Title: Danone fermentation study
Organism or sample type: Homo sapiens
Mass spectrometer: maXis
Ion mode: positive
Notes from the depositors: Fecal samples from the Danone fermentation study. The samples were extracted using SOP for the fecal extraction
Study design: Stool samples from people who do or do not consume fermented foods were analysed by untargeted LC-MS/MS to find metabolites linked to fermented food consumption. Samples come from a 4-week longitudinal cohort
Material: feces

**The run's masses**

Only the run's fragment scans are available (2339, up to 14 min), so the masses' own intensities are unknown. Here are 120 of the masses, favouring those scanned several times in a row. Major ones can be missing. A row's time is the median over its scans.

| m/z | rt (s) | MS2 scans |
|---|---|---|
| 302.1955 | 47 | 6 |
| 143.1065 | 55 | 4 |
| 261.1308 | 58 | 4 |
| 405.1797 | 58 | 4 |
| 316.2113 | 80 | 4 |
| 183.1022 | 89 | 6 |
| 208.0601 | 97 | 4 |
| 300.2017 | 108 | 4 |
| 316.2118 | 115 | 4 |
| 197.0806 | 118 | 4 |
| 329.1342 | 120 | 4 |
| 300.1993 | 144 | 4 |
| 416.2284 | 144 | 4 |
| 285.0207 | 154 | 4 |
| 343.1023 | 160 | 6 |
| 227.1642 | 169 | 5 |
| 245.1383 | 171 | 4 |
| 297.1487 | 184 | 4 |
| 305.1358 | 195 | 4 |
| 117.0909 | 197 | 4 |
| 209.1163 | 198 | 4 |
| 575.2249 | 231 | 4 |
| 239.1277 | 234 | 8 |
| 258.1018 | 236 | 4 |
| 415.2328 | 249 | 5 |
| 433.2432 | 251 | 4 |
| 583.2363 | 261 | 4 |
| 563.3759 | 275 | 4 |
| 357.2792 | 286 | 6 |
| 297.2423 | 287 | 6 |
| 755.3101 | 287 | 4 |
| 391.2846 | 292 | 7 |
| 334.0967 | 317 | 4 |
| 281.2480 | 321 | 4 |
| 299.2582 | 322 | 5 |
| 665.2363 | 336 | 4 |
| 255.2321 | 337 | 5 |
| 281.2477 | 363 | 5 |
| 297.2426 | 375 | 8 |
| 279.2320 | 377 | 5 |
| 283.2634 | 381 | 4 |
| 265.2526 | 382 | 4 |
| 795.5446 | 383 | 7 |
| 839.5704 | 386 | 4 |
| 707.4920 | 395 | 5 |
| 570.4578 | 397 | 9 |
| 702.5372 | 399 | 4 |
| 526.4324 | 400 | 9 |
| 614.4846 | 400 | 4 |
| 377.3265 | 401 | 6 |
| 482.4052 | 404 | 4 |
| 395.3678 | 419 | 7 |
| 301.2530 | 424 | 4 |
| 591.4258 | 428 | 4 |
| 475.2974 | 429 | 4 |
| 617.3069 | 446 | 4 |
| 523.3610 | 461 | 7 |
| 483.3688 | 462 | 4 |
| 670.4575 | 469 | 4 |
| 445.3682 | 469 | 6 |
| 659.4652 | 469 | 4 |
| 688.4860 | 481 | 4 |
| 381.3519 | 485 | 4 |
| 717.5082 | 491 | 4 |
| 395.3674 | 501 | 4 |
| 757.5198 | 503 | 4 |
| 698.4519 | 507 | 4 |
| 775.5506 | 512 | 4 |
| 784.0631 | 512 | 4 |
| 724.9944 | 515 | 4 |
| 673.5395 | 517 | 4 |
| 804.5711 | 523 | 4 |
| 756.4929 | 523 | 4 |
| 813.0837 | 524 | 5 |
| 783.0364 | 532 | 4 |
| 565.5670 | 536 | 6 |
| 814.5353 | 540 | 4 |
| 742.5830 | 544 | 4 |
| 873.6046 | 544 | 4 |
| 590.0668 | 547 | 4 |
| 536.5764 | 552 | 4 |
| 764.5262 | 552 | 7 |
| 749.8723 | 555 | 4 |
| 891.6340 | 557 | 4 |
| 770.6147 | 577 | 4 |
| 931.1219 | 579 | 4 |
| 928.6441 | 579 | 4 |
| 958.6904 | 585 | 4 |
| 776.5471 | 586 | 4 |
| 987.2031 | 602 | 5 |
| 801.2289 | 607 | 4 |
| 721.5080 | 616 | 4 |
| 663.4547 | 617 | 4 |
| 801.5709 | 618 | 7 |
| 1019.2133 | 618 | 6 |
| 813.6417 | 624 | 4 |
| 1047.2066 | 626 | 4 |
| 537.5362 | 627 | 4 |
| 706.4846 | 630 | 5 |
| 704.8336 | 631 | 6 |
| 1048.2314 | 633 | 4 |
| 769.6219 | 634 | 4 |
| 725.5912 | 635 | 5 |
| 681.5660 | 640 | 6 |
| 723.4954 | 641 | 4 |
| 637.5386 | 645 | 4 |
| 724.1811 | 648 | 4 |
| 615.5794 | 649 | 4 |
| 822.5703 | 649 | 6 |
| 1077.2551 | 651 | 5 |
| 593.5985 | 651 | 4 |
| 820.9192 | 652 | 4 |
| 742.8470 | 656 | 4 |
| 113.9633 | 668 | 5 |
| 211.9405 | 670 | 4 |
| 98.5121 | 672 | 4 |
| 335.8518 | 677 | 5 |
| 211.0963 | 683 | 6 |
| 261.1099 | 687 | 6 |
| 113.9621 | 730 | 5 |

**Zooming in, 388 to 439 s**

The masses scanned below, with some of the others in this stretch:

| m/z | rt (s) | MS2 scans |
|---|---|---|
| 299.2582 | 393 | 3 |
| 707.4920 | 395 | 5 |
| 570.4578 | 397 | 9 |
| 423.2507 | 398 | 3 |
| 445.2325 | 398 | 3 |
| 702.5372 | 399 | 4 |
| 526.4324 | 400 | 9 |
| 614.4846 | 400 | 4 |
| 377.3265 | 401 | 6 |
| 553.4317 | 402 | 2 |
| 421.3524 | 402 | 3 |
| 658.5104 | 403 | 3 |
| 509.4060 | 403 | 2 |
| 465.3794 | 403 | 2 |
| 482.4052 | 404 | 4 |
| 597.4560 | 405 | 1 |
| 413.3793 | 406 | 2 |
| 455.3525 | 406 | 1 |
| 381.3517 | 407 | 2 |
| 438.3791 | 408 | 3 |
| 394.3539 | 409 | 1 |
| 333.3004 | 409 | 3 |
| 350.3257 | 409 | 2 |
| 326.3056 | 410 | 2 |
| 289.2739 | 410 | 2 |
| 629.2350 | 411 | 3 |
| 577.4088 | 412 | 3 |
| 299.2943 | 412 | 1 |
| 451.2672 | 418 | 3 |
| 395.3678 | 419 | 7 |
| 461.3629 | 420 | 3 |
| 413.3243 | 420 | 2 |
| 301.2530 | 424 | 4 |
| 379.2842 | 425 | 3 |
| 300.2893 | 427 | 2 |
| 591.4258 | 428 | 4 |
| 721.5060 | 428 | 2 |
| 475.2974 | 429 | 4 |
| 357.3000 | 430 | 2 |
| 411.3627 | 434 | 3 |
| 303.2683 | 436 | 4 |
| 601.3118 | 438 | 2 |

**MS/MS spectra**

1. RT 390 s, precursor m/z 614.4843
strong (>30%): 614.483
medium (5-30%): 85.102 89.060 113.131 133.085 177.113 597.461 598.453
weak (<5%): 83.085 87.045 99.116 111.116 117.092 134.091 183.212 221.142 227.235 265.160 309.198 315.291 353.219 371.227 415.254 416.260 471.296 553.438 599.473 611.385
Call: The ion is C31H68NO10+. Class: Organooxygen compounds.
Assigned peaks: 614.483 precursor; 598.453 C30H64NO10+ (CH4 lost); 415.254 C18H39O10+ (C13H29N lost); 371.227 C16H35O9+; 177.113 C8H17O4+; 133.085 C6H13O3+; 113.131 C8H17+; 111.116 C8H15+; 99.116 C7H15+; 89.060 C4H9O2+; 85.102 C6H13+; 83.085 C6H11+

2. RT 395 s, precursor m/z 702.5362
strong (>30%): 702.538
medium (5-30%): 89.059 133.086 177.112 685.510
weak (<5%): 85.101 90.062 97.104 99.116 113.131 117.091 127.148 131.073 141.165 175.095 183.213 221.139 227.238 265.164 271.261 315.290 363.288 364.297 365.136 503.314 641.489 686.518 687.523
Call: [M+NH4]+ of C35H72O12; a weak lead is CCCCCCCCCCCCCOCCOCCOCCOCCOCCOCCOCCOCCOCCOCCOCCO or something close to it. Class: Organooxygen compounds.
Possible structures for C35H72O12 [M+NH4]+ (probability): 0.41 CCCCCCCCCCCCCOCCOCCOCCOCCOCCOCCOCCOCCOCCOCCOCCO; 0.07 CC(C)CCCCCCCCCCOCCOCCOCCOCCOCCOCCOCCOCCOCCOCCOCCO; 0.52 other
Assigned peaks: 702.538 precursor; 685.510 C35H73O12+ (NH3 lost); 363.288 C23H39O3+; 315.290 C19H39O3+; 265.164 C12H25O6+; 221.139 C10H21O5+; 177.112 C8H17O4+; 133.086 C6H13O3+; 127.148 C9H19+; 117.091 C6H13O2+; 99.116 C7H15+; 89.059 C4H9O2+; 85.101 C6H13+

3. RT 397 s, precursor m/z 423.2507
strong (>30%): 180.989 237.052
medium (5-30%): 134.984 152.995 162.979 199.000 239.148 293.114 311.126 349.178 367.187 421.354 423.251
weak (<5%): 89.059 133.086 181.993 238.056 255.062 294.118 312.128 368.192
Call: [M+H]+ of C20H39O7P, probably dibutyl 2-dibutoxyphosphorylbutanedioate, CCCCOC(=O)CC(C(=O)OCCCC)P(=O)(OCCCC)OCCCC.
Possible structures for C20H39O7P [M+H]+ (probability): 0.76 dibutyl 2-dibutoxyphosphorylbutanedioate, CCCCOC(=O)CC(C(=O)OCCCC)P(=O)(OCCCC)OCCCC; 0.24 other
Assigned peaks: 423.251 precursor; 367.187 C16H32O7P+ (C4H8 lost); 349.178 C16H30O6P+ (C4H10O lost); 311.126 C12H24O7P+ (C8H16 lost); 293.114 C12H22O6P+ (C8H18O lost); 255.062 C8H16O7P+ (C12H24 lost); 237.052 C8H14O6P+ (C12H26O lost); 199.000 C4H8O7P+; 180.989 C4H6O6P+; 162.979 C4H4O5P+; 152.995 C3H6O5P+; 134.984 C3H4O4P+; 133.086 C6H13O3+

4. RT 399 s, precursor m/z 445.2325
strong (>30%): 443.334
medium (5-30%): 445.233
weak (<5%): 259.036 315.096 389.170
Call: Appears at about the same time as scan 3, and together they fit one molecule, C20H39O7P, as [M+H]+ there and [M+Na]+ here. So this ion is probably C20H39NaO7P+.

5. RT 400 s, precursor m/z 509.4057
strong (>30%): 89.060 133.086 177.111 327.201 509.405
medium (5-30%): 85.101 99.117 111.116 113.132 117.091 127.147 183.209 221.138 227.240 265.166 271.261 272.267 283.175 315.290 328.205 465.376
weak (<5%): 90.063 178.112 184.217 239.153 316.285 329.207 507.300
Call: Likely formula C27H56O8 ([M+H]+, ion C27H57O8+).
Possible structures for C27H56O8 [M+H]+ (probability): 0.27 CCCCCCCCCCCCCOCCOCCOCCOCCOCCOCCOCCO; 0.11 CC(C)CCCCCCCCCCOCCOCCOCCOCCOCCOCCOCCO; 0.62 other
Assigned peaks: 509.405 precursor; 465.376 C25H53O7+ (C2H4O lost); 327.201 C14H31O8+ (C13H26 lost); 315.290 C19H39O3+ (C8H18O5 lost); 283.175 C12H27O7+; 271.261 C17H35O2+; 127.147 C9H19+; 117.091 C6H13O2+; 113.132 C8H17+; 111.116 C8H15+; 99.117 C7H15+; 85.101 C6H13+

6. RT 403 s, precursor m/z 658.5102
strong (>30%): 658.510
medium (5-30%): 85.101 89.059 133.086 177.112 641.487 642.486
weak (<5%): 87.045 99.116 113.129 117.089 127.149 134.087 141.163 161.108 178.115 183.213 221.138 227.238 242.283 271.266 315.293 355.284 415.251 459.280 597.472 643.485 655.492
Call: The ion is C33H72NO11+. Class: Organooxygen compounds. A better scan would help confirm this.
Assigned peaks: 459.280 C20H43O11+ (C13H29N lost); 355.284 C21H39O4+; 242.283 C16H36N+; 221.138 C10H21O5+; 177.112 C8H17O4+; 141.163 C10H21+; 133.086 C6H13O3+; 99.116 C7H15+; 89.059 C4H9O2+; 85.101 C6H13+

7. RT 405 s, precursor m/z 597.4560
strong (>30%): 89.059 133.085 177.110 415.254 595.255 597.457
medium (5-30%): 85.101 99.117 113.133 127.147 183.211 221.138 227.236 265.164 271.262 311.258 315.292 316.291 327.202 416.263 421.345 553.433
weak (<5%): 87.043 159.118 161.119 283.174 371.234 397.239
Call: Likely formula C31H64O10 ([M+H]+, ion C31H65O10+). Class: Organooxygen compounds.
Possible structures for C31H64O10 [M+H]+ (probability): 0.35 CCCCCCCCCCCCCOCCOCCOCCOCCOCCOCCOCCOCCOCCO; 0.04 CCCCCCCCCCC(C)COCCOCCOCCOCCOCCOCCOCCOCCOCCO; 0.04 CC(C)CCCCCCCCCCOCCOCCOCCOCCOCCOCCOCCOCCOCCO; 0.03 CCCCCCCC(CCCCC)OCCOCCOCCOCCOCCOCCOCCOCCOCCO; 0.54 other
Assigned peaks: 597.457 precursor; 415.254 C18H39O10+ (C13H26 lost); 311.258 C19H35O3+; 283.174 C12H27O7+; 271.262 C17H35O2+; 265.164 C12H25O6+; 227.236 C15H31O+; 221.138 C10H21O5+; 183.211 C13H27+; 133.085 C6H13O3+; 113.133 C8H17+; 99.117 C7H15+; 89.059 C4H9O2+; 85.101 C6H13+

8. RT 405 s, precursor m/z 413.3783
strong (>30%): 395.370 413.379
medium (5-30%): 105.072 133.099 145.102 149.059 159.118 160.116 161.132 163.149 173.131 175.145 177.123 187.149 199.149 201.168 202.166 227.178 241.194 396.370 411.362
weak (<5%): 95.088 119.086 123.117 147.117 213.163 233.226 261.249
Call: Best ion formula, uncertain: C29H49O+.

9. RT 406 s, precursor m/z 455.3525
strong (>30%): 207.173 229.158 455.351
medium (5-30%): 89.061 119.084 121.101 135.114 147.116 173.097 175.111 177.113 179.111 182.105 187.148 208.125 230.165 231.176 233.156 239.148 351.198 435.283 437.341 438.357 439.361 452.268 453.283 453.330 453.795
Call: The ion is C30H47O3+.

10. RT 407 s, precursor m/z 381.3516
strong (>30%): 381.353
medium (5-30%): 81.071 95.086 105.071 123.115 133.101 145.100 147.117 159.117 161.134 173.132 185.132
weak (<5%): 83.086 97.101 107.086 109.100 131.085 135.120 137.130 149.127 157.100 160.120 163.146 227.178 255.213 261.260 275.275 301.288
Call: Small ions: 173.132 C13H17+, 159.117 C12H15+, 147.117 C11H15+, 133.101 C10H13+, 131.085 C10H11+, 109.100 C8H13+, 97.101 C7H13+, 95.086 C7H11+, 83.086 C6H11+. No formula scored well. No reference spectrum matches.

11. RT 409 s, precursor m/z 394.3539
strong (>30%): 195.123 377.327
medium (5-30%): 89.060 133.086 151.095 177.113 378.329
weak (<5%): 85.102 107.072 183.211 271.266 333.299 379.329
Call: Likely formula C21H44O5 ([M+NH4]+, ion C21H48NO5+). Class: Organooxygen compounds. A better scan would help confirm this.
Possible structures for C21H44O5 [M+NH4]+ (probability): 0.19 2-[2-[2-(2-tridecoxyethoxy)ethoxy]ethoxy]ethanol, CCCCCCCCCCCCCOCCOCCOCCOCCO; 0.08 2-[2-[2-[2-(11-methyldodecoxy)ethoxy]ethoxy]ethoxy]ethanol, CC(C)CCCCCCCCCCOCCOCCOCCOCCO; 0.03 CCCCCCCCCC(C)CCOCCOCCOCCOCCO (in silico); 0.70 other
Assigned peaks: 377.327 C21H45O5+ (NH3 lost); 85.102 C6H13+

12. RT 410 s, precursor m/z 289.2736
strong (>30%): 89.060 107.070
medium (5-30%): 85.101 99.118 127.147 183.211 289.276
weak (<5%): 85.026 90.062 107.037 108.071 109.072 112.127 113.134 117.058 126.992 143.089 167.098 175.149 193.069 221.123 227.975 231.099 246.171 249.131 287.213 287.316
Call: Likely formula C17H36O3 ([M+H]+, ion C17H37O3+). A better scan would help confirm this.
Assigned peaks: 289.276 precursor; 183.211 C13H27+ (C4H10O3 lost); 127.147 C9H19+ (C8H18O3 lost); 107.070 C4H11O3+ (C13H26 lost); 85.101 C6H13+

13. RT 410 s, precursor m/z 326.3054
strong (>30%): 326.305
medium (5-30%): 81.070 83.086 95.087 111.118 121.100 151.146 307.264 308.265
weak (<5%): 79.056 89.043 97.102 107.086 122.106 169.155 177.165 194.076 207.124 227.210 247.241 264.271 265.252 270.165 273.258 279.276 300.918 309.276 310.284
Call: The ion is C20H40NO2+.

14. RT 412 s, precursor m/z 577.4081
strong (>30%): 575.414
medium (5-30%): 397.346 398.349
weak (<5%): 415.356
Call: Best ion formula, uncertain: C34H57O7+. A better scan would help confirm this. Some main peaks are unassigned, so the spectrum may be mixed.

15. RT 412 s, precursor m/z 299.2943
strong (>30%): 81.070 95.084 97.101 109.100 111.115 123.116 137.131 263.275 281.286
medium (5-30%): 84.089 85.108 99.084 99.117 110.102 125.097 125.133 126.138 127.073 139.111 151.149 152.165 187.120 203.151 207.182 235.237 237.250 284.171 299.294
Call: The ion is C19H39O2+. A better scan would help confirm this.
Assigned peaks: 299.294 precursor; 151.149 C11H19+; 139.111 C9H15O+; 125.133 C9H17+ (C10H22O2 lost); 123.116 C9H15+; 109.100 C8H13+; 99.117 C7H15+; 97.101 C7H13+; 95.084 C7H11+; 81.070 C6H9+

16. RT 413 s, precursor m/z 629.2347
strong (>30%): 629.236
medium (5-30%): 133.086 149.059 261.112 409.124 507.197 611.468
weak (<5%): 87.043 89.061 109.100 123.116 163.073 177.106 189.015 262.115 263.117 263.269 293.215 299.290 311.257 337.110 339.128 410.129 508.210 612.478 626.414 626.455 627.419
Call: Small ions: 133.086 C6H13O3+, 123.116 C9H15+, 109.100 C8H13+. Commonly read as 133.086 (polyethylene glycol unit), though other structures fit. No formula scored well. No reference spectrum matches.

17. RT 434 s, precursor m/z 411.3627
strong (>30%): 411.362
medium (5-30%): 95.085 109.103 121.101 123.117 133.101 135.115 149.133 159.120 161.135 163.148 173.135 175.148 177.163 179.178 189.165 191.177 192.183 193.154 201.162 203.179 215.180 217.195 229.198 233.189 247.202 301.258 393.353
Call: Best ion formula, uncertain: C29H47O+.

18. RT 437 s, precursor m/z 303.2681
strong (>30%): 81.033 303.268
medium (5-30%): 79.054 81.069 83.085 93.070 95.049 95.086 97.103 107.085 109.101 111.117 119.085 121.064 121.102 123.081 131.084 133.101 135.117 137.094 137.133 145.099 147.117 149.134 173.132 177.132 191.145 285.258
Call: The ion is C21H35O+. A better scan would help confirm this.
Assigned peaks: 303.268 precursor; 285.258 C21H33+ (H2O lost); 173.132 C13H17+ (C8H18O lost); 147.117 C11H15+ (C10H20O lost); 137.133 C10H17+ (C11H18O lost); 135.117 C10H15+ (C11H20O lost); 133.101 C10H13+ (C11H22O lost); 121.064 C8H9O+ (C13H26 lost); 119.085 C9H11+ (C12H24O lost); 111.117 C8H15+ (C13H20O lost); 109.101 C8H13+ (C13H22O lost); 107.085 C8H11+ (C13H24O lost); 95.086 C7H11+; 95.049 C6H7O+; 93.070 C7H9+; 83.085 C6H11+; 81.069 C6H9+; 81.033 C5H5O+; 79.054 C6H7+

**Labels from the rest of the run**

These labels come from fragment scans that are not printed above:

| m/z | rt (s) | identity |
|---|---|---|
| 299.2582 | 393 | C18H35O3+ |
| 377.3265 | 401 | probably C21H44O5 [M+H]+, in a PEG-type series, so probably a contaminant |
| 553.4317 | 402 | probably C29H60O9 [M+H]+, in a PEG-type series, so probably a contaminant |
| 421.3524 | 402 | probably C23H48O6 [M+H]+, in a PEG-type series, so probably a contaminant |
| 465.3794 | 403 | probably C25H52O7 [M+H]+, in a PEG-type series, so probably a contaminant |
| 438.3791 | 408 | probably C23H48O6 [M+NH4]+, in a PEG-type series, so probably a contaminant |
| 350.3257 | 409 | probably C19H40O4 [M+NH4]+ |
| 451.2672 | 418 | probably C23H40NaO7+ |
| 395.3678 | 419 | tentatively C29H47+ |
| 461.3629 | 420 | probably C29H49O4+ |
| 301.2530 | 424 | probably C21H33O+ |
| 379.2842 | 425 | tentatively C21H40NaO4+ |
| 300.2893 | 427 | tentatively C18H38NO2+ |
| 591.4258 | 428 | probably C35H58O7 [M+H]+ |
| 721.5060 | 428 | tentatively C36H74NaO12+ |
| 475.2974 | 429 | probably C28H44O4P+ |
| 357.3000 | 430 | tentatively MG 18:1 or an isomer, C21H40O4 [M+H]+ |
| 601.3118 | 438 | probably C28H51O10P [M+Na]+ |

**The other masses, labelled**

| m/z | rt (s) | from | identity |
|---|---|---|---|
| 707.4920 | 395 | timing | probably [M+Na]+ of the molecule that gives 702.5372 (C35H72O12), usually a lab contaminant |
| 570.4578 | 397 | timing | probably [M+NH4]+ of the molecule that gives 553.4317 (C29H60O9), in a PEG-type series, so probably a contaminant |
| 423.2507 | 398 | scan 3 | likely dibutyl 2-dibutoxyphosphorylbutanedioate, C20H39O7P [M+H]+, usually a lab contaminant |
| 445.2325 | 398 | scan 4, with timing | probably [M+Na]+ of the molecule that gives 423.2507 (likely dibutyl 2-dibutoxyphosphorylbutanedioate), usually a lab contaminant |
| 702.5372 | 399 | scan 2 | tentatively CCCCCCCCCCCCCOCCOCCOCCOCCOCCOCCOCCOCCOCCOCCOCCO or an isomer, C35H72O12 [M+NH4]+, usually a lab contaminant |
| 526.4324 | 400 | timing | probably [M+NH4]+ of the molecule that gives 509.4060 (C27H56O8), in a PEG-type series, so probably a contaminant |
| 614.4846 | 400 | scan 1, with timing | probably [M+NH4]+ of the molecule that gives 597.4560 (C31H64O10), in a PEG-type series, so probably a contaminant |
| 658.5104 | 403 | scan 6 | probably C33H72NO11+, in a PEG-type series, so probably a contaminant |
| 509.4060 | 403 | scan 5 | probably C27H56O8 [M+H]+, in a PEG-type series, so probably a contaminant |
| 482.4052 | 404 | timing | probably [M+NH4]+ of the molecule that gives 465.3794 (C25H52O7), in a PEG-type series, so probably a contaminant |
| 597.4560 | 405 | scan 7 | probably C31H64O10 [M+H]+, in a PEG-type series, so probably a contaminant |
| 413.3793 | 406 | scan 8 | tentatively C29H49O+ |
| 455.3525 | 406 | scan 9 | probably C30H47O3+ |
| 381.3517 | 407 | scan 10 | unassigned |
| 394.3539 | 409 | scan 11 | probably C21H44O5 [M+NH4]+, in a PEG-type series, so probably a contaminant |
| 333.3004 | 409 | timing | probably [M+H]+ of the molecule that gives 350.3257 (C19H40O4) |
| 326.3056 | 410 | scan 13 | probably C20H40NO2+ |
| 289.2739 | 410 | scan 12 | probably C17H36O3 [M+H]+, in a PEG-type series, so probably a contaminant |
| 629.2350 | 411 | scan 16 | unassigned |
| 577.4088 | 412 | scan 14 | tentatively C34H57O7+ (the spectrum may be mixed) |
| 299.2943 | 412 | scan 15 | probably C19H39O2+ |
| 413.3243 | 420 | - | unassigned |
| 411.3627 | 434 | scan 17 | tentatively C29H47O+ |
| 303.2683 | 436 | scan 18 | probably C21H35O+ |

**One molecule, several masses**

- At 398 s, 2 masses probably come from one molecule, likely dibutyl 2-dibutoxyphosphorylbutanedioate (C20H39O7P), usually a lab contaminant: 423.2507 [M+H]+ and 445.2325 [M+Na]+.
- At 399 s, 2 masses probably come from one molecule, tentatively CCCCCCCCCCCCCOCCOCCOCCOCCOCCOCCOCCOCCOCCOCCOCCO or an isomer (C35H72O12), usually a lab contaminant: 702.5372 [M+NH4]+ and 707.4920 [M+Na]+.
- At 402 s, 2 masses probably come from one molecule, C29H60O9, in a PEG-type series, so probably a contaminant: 553.4317 [M+H]+ and 570.4578 [M+NH4]+.
- At 403 s, 2 masses probably come from one molecule, C27H56O8, in a PEG-type series, so probably a contaminant: 509.4060 [M+H]+ and 526.4324 [M+NH4]+.
- At 403 s, 2 masses probably come from one molecule, C25H52O7, in a PEG-type series, so probably a contaminant: 465.3794 [M+H]+ and 482.4052 [M+NH4]+.
- At 405 s, 2 masses probably come from one molecule, C31H64O10, in a PEG-type series, so probably a contaminant: 597.4560 [M+H]+ and 614.4846 [M+NH4]+.
- At 409 s, 2 masses probably come from one molecule, C19H40O4: 350.3257 [M+NH4]+ and 333.3004 [M+H]+.